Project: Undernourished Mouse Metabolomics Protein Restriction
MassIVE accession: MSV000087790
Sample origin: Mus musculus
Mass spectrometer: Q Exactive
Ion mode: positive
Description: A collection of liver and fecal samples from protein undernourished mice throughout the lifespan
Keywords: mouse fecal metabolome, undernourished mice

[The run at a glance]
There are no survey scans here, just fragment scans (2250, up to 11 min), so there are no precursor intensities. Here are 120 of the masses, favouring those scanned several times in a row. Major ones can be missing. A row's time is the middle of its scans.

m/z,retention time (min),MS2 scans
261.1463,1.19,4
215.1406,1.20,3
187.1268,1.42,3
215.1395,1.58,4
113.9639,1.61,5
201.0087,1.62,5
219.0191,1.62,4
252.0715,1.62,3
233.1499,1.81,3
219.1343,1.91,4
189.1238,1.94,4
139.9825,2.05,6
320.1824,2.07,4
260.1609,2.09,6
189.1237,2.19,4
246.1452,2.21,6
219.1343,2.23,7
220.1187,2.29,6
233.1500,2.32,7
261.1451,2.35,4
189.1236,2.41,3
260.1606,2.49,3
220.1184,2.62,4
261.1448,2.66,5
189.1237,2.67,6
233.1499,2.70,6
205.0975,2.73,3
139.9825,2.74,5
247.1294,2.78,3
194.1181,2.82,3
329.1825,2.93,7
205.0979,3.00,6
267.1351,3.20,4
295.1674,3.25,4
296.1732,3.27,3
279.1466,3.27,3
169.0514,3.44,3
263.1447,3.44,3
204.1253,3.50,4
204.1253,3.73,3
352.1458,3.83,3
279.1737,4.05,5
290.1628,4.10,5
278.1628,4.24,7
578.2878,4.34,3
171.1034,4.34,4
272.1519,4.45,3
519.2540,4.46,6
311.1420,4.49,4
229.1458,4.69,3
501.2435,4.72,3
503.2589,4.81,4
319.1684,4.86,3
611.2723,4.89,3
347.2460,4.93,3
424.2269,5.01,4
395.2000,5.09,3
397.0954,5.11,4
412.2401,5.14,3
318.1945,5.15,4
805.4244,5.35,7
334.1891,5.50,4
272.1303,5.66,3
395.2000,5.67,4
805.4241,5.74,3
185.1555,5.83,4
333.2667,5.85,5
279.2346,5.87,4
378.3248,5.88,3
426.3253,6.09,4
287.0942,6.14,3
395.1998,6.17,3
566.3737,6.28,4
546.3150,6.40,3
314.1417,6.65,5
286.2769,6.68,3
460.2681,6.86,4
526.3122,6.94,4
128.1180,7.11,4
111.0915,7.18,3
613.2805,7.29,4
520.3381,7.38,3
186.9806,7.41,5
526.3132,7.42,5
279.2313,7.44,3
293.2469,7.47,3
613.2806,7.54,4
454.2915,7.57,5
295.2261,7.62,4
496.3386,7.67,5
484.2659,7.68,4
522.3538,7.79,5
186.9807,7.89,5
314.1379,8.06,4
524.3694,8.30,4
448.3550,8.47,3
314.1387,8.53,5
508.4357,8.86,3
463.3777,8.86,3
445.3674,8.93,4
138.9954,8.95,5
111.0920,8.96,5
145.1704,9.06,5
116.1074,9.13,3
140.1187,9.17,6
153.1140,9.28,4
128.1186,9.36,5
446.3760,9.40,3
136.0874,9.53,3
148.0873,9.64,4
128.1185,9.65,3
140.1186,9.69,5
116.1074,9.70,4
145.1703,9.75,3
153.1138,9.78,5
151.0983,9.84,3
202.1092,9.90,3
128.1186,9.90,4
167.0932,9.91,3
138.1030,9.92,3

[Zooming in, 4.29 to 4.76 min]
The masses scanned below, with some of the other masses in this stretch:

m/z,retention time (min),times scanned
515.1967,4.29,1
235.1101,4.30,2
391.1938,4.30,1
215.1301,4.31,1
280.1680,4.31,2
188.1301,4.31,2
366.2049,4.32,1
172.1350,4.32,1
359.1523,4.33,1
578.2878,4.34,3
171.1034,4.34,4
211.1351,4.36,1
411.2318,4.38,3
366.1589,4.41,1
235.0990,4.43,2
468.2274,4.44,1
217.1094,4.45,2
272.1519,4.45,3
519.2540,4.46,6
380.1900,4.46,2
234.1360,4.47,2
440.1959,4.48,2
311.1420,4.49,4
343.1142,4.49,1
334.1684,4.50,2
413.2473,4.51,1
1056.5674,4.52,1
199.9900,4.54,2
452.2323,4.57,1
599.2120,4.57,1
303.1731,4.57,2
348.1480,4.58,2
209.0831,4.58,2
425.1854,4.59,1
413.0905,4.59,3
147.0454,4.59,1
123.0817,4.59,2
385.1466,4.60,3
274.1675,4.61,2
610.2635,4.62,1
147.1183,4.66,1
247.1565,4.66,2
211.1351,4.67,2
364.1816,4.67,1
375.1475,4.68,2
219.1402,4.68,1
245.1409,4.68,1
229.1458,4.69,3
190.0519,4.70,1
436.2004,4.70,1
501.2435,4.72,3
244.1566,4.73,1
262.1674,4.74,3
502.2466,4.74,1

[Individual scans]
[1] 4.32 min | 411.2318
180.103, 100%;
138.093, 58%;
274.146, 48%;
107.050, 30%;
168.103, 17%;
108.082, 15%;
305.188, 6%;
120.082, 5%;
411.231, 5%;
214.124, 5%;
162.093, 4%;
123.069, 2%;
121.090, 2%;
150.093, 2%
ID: Ion C24H31N2O4+, likely [M+H]+ of C24H30N2O4; structure open. A better scan would help confirm this. Confidence 0.81.
Peaks:
m/z 107.050 C7H7O+
m/z 108.082 C7H10N+
m/z 120.082 C8H10N+
m/z 138.093 C8H12NO+
m/z 168.103 C9H14NO2+
m/z 180.103 C10H14NO2+
m/z 214.124 C14H16NO+
m/z 274.146 C16H20NO3+
m/z 411.231 C24H31N2O4+ (precursor)

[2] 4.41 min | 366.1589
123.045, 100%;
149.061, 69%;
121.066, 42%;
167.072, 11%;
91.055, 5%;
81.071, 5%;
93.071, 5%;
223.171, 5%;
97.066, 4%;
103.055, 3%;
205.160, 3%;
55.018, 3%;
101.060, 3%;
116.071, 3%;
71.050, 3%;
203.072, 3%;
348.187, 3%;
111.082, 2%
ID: Tentative composition C18H24NO7+. A better scan would help confirm this. Confidence 0.70.
Peaks:
m/z 81.071 C6H9+
m/z 91.055 C7H7+
m/z 93.071 C7H9+
m/z 97.066 C6H9O+
m/z 121.066 C8H9O+
m/z 123.045 C7H7O2+
m/z 149.061 C9H9O2+
m/z 167.072 C9H11O3+

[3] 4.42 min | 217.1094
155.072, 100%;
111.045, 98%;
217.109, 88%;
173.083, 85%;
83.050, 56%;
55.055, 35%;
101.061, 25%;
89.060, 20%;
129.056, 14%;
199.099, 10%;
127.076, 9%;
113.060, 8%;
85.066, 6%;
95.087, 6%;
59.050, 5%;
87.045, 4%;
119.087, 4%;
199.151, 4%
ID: [M+H]+ of C10H16O5; best candidate, uncertain: Lactone G (AA-DEG), O=C1CCCCC(=O)OCCOCCO1. A better scan would help confirm this. Confidence 0.50.
Ranked candidates for C10H16O5 [M+H]+:
0.50 Lactone G (AA-DEG), O=C1CCCCC(=O)OCCOCCO1
0.50 other
Peaks:
m/z 55.055 C4H7+
m/z 59.050 C3H7O+
m/z 83.050 C5H7O+
m/z 85.066 C5H9O+
m/z 87.045 C4H7O2+
m/z 89.060 C4H9O2+
m/z 95.087 C7H11+
m/z 101.061 C5H9O2+
m/z 111.045 C6H7O2+
m/z 113.060 C6H9O2+
m/z 119.087 C9H11+
m/z 127.076 C7H11O2+ (C3H6O3 lost)
m/z 129.056 C6H9O3+ (C4H8O2 lost)
m/z 155.072 C8H11O3+ (C2H6O2 lost)
m/z 173.083 C8H13O4+ (C2H4O lost)
m/z 199.099 C10H15O4+ (H2O lost)
m/z 217.109 C10H17O5+ (precursor)

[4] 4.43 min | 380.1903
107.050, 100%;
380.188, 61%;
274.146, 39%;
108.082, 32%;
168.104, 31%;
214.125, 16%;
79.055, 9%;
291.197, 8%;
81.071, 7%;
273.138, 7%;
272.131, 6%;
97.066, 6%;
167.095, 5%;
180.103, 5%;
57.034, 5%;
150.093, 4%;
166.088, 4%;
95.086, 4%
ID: Tentative composition C16H30NO9+. A better scan would help confirm this. Confidence 0.84.
Peaks:
m/z 57.034 C3H5O+
m/z 79.055 C6H7+
m/z 81.071 C6H9+
m/z 95.086 C7H11+
m/z 97.066 C6H9O+
m/z 107.050 C7H7O+
m/z 150.093 C9H12NO+
m/z 166.088 C9H12NO2+
m/z 168.104 C9H14NO2+
m/z 180.103 C10H14NO2+
m/z 214.125 C14H16NO+
m/z 380.188 C16H30NO9+ (precursor)

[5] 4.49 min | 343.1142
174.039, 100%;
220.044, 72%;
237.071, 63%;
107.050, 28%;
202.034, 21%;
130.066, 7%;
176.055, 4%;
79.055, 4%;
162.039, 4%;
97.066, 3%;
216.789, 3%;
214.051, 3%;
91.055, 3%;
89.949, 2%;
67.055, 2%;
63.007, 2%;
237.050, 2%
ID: Tentative composition C18H19N2O3S+. Confidence 0.55.
Peaks:
m/z 107.050 C7H7O+
m/z 130.066 C9H8N+
m/z 174.039 C10H8NS+
m/z 202.034 C11H8NOS+
m/z 220.044 C11H10NO2S+

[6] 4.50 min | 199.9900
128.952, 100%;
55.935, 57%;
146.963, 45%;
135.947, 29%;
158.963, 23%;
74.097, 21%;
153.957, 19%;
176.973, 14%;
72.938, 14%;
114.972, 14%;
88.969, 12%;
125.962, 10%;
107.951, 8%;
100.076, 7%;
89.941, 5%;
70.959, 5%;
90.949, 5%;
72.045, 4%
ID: Reads as inorganic or metal-containing ion. Confidence 0.80.

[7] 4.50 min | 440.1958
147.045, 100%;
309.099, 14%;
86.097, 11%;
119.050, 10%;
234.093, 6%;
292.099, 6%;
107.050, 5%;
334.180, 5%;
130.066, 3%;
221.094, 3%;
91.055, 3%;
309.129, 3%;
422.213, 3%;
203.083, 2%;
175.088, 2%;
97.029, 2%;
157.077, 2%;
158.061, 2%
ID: Tentative composition C21H30NO9+. Confidence 0.66.
Peaks:
m/z 107.050 C7H7O+
m/z 119.050 C8H7O+
m/z 147.045 C9H7O2+
m/z 234.093 C16H12NO+
m/z 292.099 C18H14NO3+
m/z 309.099 C15H17O7+

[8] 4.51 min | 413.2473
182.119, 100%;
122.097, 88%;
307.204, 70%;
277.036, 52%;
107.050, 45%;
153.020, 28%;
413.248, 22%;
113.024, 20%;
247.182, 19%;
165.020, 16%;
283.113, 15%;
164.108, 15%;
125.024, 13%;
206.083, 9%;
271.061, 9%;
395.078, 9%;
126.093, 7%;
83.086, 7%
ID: Tentative composition C24H33N2O4+. A better scan would help confirm this. Confidence 0.77.
Peaks:
m/z 83.086 C6H11+
m/z 107.050 C7H7O+
m/z 113.024 C5H5O3+
m/z 122.097 C8H12N+
m/z 125.024 C6H5O3+
m/z 126.093 C7H12NO+
m/z 153.020 C7H5O4+
m/z 164.108 C10H14NO+
m/z 165.020 C8H5O4+
m/z 182.119 C10H16NO2+
m/z 206.083 C11H12NO3+
m/z 247.182 C15H23N2O+
m/z 413.248 C24H33N2O4+ (precursor)

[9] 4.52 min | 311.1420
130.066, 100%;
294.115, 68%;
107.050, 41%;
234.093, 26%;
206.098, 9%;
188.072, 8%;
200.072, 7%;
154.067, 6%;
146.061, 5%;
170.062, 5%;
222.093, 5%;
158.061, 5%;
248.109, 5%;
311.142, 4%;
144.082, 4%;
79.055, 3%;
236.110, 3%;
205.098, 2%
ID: Tentative composition C18H19N2O3+. A better scan would help confirm this. Confidence 0.70.
Peaks:
m/z 107.050 C7H7O+
m/z 130.066 C9H8N+
m/z 144.082 C10H10N+
m/z 146.061 C9H8NO+
m/z 154.067 C11H8N+
m/z 158.061 C10H8NO+
m/z 170.062 C11H8NO+
m/z 188.072 C11H10NO2+
m/z 200.072 C12H10NO2+
m/z 206.098 C15H12N+
m/z 222.093 C15H12NO+ (C3H7NO2 lost)
m/z 234.093 C16H12NO+ (C2H7NO2 lost)
m/z 248.109 C17H14NO+ (CH5NO2 lost)
m/z 294.115 C18H16NO3+ (NH3 lost)
m/z 311.142 C18H19N2O3+ (precursor)

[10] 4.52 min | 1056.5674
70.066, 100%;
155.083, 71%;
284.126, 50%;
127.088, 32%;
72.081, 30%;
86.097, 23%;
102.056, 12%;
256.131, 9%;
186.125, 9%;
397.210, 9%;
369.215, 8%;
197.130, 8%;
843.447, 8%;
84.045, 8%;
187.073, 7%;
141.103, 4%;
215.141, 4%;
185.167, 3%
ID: Tentative composition C46H78N11O17+. Confidence 0.60.
Peaks:
m/z 70.066 C4H8N+
m/z 72.081 C4H10N+
m/z 84.045 C4H6NO+
m/z 86.097 C5H12N+
m/z 102.056 C4H8NO2+
m/z 127.088 C6H11N2O+
m/z 141.103 C7H13N2O+
m/z 155.083 C7H11N2O2+
m/z 197.130 C10H17N2O2+

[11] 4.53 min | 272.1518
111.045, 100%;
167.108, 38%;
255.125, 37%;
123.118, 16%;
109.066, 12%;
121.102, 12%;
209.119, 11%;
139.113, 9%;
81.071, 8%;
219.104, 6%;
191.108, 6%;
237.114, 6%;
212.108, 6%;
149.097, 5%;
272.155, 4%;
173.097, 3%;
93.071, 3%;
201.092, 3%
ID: Tentative composition C13H22NO5+. A better scan would help confirm this. Confidence 0.68.
Peaks:
m/z 81.071 C6H9+
m/z 109.066 C7H9O+
m/z 111.045 C6H7O2+
m/z 121.102 C9H13+
m/z 123.118 C9H15+
m/z 139.113 C9H15O+
m/z 149.097 C10H13O+
m/z 167.108 C10H15O2+
m/z 191.108 C12H15O2+
m/z 209.119 C12H17O3+ (CH5NO2 lost)
m/z 219.104 C13H15O3+ (2 H2O + NH3 lost)
m/z 237.114 C13H17O4+ (H2O + NH3 lost)
m/z 255.125 C13H19O5+ (NH3 lost)

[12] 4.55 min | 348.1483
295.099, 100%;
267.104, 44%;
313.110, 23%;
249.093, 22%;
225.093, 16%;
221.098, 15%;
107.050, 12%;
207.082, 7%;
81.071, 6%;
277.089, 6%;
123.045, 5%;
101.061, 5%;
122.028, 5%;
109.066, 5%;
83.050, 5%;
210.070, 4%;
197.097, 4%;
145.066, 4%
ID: Tentative composition C18H22NO6+. A better scan would help confirm this. Confidence 0.61.
Peaks:
m/z 81.071 C6H9+
m/z 83.050 C5H7O+
m/z 101.061 C5H9O2+
m/z 107.050 C7H7O+
m/z 109.066 C7H9O+
m/z 123.045 C7H7O2+
m/z 145.066 C10H9O+
m/z 197.097 C14H13O+
m/z 207.082 C15H11O+
m/z 221.098 C16H13O+
m/z 225.093 C15H13O2+
m/z 249.093 C17H13O2+
m/z 267.104 C17H15O3+
m/z 277.089 C18H13O3+
m/z 295.099 C18H15O4+ (2 H2O + NH3 lost)
m/z 313.110 C18H17O5+ (H2O + NH3 lost)

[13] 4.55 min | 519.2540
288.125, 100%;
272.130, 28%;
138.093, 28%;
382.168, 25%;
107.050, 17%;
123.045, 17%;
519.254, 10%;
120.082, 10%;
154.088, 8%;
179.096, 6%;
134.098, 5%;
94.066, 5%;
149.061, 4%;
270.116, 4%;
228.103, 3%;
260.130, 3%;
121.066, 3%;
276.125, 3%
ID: Tentative composition C30H35N2O6+. Confidence 0.60.
Peaks:
m/z 94.066 C6H8N+
m/z 107.050 C7H7O+
m/z 120.082 C8H10N+
m/z 123.045 C7H7O2+
m/z 134.098 C9H12N+
m/z 138.093 C8H12NO+
m/z 154.088 C8H12NO2+
m/z 272.130 C16H18NO3+
m/z 288.125 C16H18NO4+
m/z 382.168 C22H24NO5+
m/z 519.254 C30H35N2O6+ (precursor)

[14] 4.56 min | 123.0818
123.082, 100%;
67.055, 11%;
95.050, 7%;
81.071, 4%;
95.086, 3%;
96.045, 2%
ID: Tentative composition C8H11O+. A better scan would help confirm this. Confidence 0.52.
Peaks:
m/z 67.055 C5H7+ (C3H4O lost)
m/z 81.071 C6H9+ (C2H2O lost)
m/z 95.050 C6H7O+ (C2H4 lost)
m/z 95.086 C7H11+ (CO lost)
m/z 123.082 C8H11O+ (precursor)

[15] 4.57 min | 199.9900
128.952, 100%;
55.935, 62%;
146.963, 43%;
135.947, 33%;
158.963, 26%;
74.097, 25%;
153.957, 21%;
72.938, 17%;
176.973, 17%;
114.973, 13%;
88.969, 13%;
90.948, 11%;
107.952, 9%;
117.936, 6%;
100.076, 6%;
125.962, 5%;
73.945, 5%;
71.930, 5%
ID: Reads as inorganic or metal-containing ion. Confidence 0.80.

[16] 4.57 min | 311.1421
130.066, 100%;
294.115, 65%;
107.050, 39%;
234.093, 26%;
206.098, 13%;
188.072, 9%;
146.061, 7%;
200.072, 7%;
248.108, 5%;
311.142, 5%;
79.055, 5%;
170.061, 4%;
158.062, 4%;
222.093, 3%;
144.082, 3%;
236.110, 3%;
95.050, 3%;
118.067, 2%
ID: Ion C18H19N2O3+, likely [M+H]+ of C18H18N2O3; structure open. A better scan would help confirm this. Confidence 0.71.
Peaks:
m/z 79.055 C6H7+
m/z 107.050 C7H7O+
m/z 130.066 C9H8N+
m/z 146.061 C9H8NO+
m/z 170.061 C11H8NO+
m/z 188.072 C11H10NO2+
m/z 200.072 C12H10NO2+
m/z 206.098 C15H12N+
m/z 234.093 C16H12NO+ (C2H7NO2 lost)
m/z 248.108 C17H14NO+ (CH5NO2 lost)
m/z 294.115 C18H16NO3+ (NH3 lost)
m/z 311.142 C18H19N2O3+ (precursor)

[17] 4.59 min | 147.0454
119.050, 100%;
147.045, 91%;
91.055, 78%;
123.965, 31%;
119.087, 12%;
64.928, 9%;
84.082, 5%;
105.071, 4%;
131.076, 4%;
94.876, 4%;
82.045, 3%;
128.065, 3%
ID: Tentative composition C9H7O2+. A better scan would help confirm this. Confidence 0.84.
Peaks:
m/z 91.055 C7H7+ (C2O2 lost)
m/z 119.050 C8H7O+ (CO lost)
m/z 147.045 C9H7O2+ (precursor)

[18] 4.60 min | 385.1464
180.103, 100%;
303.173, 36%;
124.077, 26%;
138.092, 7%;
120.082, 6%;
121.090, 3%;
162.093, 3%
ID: Tentative composition C16H26NaO9+. Another ion of the same compound would help confirm this. Much of the strong signal is not assigned to this ion.

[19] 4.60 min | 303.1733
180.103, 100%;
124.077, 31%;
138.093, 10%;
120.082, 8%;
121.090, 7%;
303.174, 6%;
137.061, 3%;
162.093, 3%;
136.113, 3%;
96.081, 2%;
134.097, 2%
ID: Tentative composition C22H23O+. Possibly formed in the source. Much of the strong signal is not assigned to this ion.

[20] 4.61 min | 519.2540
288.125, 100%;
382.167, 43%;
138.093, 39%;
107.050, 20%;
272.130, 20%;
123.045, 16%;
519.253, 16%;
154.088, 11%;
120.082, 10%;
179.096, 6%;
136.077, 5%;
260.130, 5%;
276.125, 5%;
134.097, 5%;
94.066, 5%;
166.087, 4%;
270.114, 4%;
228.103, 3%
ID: Tentative composition C30H35N2O6+. Confidence 0.60.
Peaks:
m/z 94.066 C6H8N+
m/z 107.050 C7H7O+
m/z 120.082 C8H10N+
m/z 123.045 C7H7O2+
m/z 134.097 C9H12N+
m/z 136.077 C8H10NO+
m/z 138.093 C8H12NO+
m/z 154.088 C8H12NO2+
m/z 166.087 C9H12NO2+
m/z 260.130 C15H18NO3+
m/z 272.130 C16H18NO3+
m/z 276.125 C15H18NO4+
m/z 288.125 C16H18NO4+
m/z 382.167 C22H24NO5+
m/z 519.253 C30H35N2O6+ (precursor)

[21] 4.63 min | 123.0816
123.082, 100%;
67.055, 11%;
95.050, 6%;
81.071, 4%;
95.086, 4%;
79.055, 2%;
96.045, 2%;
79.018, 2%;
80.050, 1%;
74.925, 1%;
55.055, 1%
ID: Ion C8H11O+, likely [M+H]+ of C8H10O; structure open. Confidence 0.83.
Ranked candidates for C8H10O [M+H]+:
0.06 4-Ethylphenol, CCc1ccc(O)cc1
0.03 2-Phenylethanol, OCCc1ccccc1
0.03 2-Ethylphenol, CCc1ccccc1O
0.88 other
Peaks:
m/z 55.055 C4H7+ (C4H4O lost)
m/z 67.055 C5H7+ (C3H4O lost)
m/z 79.018 C5H3O+ (C3H8 lost)
m/z 79.055 C6H7+ (C2H4O lost)
m/z 81.071 C6H9+ (C2H2O lost)
m/z 95.050 C6H7O+ (C2H4 lost)
m/z 95.086 C7H11+ (CO lost)
m/z 123.082 C8H11O+ (precursor)

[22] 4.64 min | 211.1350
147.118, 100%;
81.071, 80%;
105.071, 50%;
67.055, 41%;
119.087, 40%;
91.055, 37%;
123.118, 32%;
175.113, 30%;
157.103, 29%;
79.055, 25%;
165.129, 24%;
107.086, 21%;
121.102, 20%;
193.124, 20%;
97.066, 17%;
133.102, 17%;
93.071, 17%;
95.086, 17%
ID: Tentative composition C12H19O3+. A better scan would help confirm this. Confidence 0.82.
Peaks:
m/z 67.055 C5H7+
m/z 79.055 C6H7+
m/z 81.071 C6H9+
m/z 91.055 C7H7+
m/z 93.071 C7H9+
m/z 95.086 C7H11+
m/z 97.066 C6H9O+
m/z 105.071 C8H9+
m/z 107.086 C8H11+
m/z 119.087 C9H11+ (C3H8O3 lost)
m/z 121.102 C9H13+ (C3H6O3 lost)
m/z 123.118 C9H15+ (C3H4O3 lost)
m/z 133.102 C10H13+ (C2H6O3 lost)
m/z 147.118 C11H15+ (CH2O2 + H2O lost)
m/z 157.103 C12H13+ (3 H2O lost)
m/z 165.129 C11H17O+ (CH2O2 lost)
m/z 175.113 C12H15O+ (2 H2O lost)
m/z 193.124 C12H17O2+ (H2O lost)

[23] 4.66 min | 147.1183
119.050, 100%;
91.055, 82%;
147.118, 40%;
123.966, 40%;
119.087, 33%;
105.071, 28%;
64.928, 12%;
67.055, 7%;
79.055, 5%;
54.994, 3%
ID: Tentative composition C11H15+. A better scan would help confirm this.

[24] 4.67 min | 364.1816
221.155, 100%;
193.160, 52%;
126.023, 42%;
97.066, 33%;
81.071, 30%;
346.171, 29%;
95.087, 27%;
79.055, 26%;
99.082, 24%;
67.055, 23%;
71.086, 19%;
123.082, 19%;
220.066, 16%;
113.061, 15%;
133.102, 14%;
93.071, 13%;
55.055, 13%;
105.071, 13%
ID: Ion C16H30NO6S+, likely [M+H]+ of C16H29NO6S; structure open. Confidence 0.89. Likely class: Fatty Acyls.
Ranked candidates for C16H29NO6S [M+H]+:
0.15 CCCCCC(=O)CCC(=O)CCCCC(=O)NCCS(=O)(=O)O (in silico)
0.03 CCCCCC(=O)CCCC(=O)CCCC(=O)NCCS(=O)(=O)O (in silico)
0.82 other
Peaks:
m/z 55.055 C4H7+
m/z 67.055 C5H7+
m/z 71.086 C5H11+
m/z 79.055 C6H7+
m/z 81.071 C6H9+
m/z 93.071 C7H9+
m/z 95.087 C7H11+
m/z 97.066 C6H9O+
m/z 99.082 C6H11O+
m/z 105.071 C8H9+
m/z 113.061 C6H9O2+
m/z 123.082 C8H11O+
m/z 126.023 C2H8NO3S+
m/z 133.102 C10H13+
m/z 193.160 C13H21O+
m/z 220.066 C8H14NO4S+
m/z 346.171 C16H28NO5S+ (H2O lost)

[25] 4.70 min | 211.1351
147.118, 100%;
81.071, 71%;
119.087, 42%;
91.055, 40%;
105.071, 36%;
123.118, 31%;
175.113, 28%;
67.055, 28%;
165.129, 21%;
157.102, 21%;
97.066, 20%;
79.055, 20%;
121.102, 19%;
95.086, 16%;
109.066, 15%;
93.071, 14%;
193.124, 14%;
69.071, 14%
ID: Tentative composition C12H19O3+. A better scan would help confirm this. Confidence 0.86.
Peaks:
m/z 67.055 C5H7+
m/z 69.071 C5H9+
m/z 79.055 C6H7+
m/z 81.071 C6H9+
m/z 91.055 C7H7+
m/z 93.071 C7H9+
m/z 95.086 C7H11+
m/z 97.066 C6H9O+
m/z 105.071 C8H9+
m/z 109.066 C7H9O+
m/z 119.087 C9H11+ (C3H8O3 lost)
m/z 121.102 C9H13+ (C3H6O3 lost)
m/z 123.118 C9H15+ (C3H4O3 lost)
m/z 147.118 C11H15+ (CH2O2 + H2O lost)
m/z 157.102 C12H13+ (3 H2O lost)
m/z 165.129 C11H17O+ (CH2O2 lost)
m/z 175.113 C12H15O+ (2 H2O lost)
m/z 193.124 C12H17O2+ (H2O lost)

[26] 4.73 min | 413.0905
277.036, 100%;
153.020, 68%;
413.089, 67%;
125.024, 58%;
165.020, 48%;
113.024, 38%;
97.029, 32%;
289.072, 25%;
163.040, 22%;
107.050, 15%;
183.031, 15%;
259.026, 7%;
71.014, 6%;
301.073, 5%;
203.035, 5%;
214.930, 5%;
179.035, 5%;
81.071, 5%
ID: Ion C21H17O9+, likely [M+H]+ of C21H16O9; structure open. Confidence 0.96. Likely class: Flavonoids.
Peaks:
m/z 71.014 C3H3O2+
m/z 81.071 C6H9+
m/z 97.029 C5H5O2+
m/z 107.050 C7H7O+
m/z 113.024 C5H5O3+
m/z 125.024 C6H5O3+
m/z 153.020 C7H5O4+
m/z 163.040 C9H7O3+
m/z 165.020 C8H5O4+
m/z 179.035 C9H7O4+
m/z 183.031 C8H7O5+
m/z 203.035 C11H7O4+
m/z 259.026 C13H7O6+
m/z 277.036 C13H9O7+
m/z 289.072 C15H13O6+
m/z 301.073 C16H13O6+
m/z 413.089 C21H17O9+ (precursor)

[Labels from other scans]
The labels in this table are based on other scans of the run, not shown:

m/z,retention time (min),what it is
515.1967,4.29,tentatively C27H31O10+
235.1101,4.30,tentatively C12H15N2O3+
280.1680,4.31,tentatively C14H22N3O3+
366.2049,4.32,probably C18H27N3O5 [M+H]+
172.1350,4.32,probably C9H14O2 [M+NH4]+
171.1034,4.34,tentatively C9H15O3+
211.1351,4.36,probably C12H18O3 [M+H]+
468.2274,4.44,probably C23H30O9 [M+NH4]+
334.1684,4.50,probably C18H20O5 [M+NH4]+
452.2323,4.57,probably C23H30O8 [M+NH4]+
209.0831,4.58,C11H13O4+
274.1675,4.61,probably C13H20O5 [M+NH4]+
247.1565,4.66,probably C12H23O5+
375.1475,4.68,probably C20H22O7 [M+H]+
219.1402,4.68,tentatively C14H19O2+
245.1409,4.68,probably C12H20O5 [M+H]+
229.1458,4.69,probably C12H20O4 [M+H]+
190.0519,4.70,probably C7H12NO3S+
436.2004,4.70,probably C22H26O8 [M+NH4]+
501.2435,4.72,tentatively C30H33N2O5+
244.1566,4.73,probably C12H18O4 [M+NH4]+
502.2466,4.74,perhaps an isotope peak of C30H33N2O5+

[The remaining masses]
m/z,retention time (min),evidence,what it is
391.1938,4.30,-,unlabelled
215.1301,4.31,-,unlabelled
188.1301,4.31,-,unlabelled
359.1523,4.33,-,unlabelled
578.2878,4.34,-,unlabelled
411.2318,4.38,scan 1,probably C24H30N2O4 [M+H]+
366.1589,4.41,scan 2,tentatively C18H24NO7+
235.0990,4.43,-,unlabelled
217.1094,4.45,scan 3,"tentatively Lactone G (AA-DEG), C10H16O5 [M+H]+, usually a lab contaminant"
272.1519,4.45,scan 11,tentatively C13H22NO5+
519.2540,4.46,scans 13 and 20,tentatively C30H35N2O6+
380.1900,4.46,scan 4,tentatively C16H30NO9+
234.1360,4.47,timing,"probably [M+NH4]+ of the molecule that gives 217.1094 (tentatively Lactone G (AA-DEG)), usually a lab contaminant"
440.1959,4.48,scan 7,tentatively C21H30NO9+
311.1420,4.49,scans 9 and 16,probably C18H18N2O3 [M+H]+
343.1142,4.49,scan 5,tentatively C18H19N2O3S+
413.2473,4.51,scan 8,tentatively C24H33N2O4+
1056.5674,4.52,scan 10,tentatively C46H78N11O17+
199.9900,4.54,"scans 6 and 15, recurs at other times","probably an inorganic or metal-containing ion (perhaps background, or a peak's tail)"
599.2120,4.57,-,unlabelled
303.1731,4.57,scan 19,tentatively C22H23O+ (the spectrum may be mixed)
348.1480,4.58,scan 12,tentatively C18H22NO6+
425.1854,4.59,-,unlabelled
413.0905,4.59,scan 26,probably C21H16O9 [M+H]+
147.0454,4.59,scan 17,tentatively C9H7O2+
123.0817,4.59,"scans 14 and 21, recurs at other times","probably C8H10O [M+H]+ (perhaps background, or a peak's tail)"
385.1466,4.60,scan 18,tentatively C16H26NaO9+ (the spectrum may be mixed)
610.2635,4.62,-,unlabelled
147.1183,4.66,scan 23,tentatively C11H15+
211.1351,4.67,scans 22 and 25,tentatively C12H19O3+
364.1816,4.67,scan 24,probably C16H29NO6S [M+H]+
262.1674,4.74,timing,probably [M+NH4]+ of the molecule that gives 245.1409 (C12H20O5)

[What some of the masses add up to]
- At 4.45 min, 2 masses probably come from one molecule, tentatively Lactone G (AA-DEG) (C10H16O5), usually a lab contaminant: 217.1094 [M+H]+ and 234.1360 [M+NH4]+.
- At 4.68 min, 2 masses probably come from one molecule, C12H20O5: 245.1409 [M+H]+ and 262.1674 [M+NH4]+.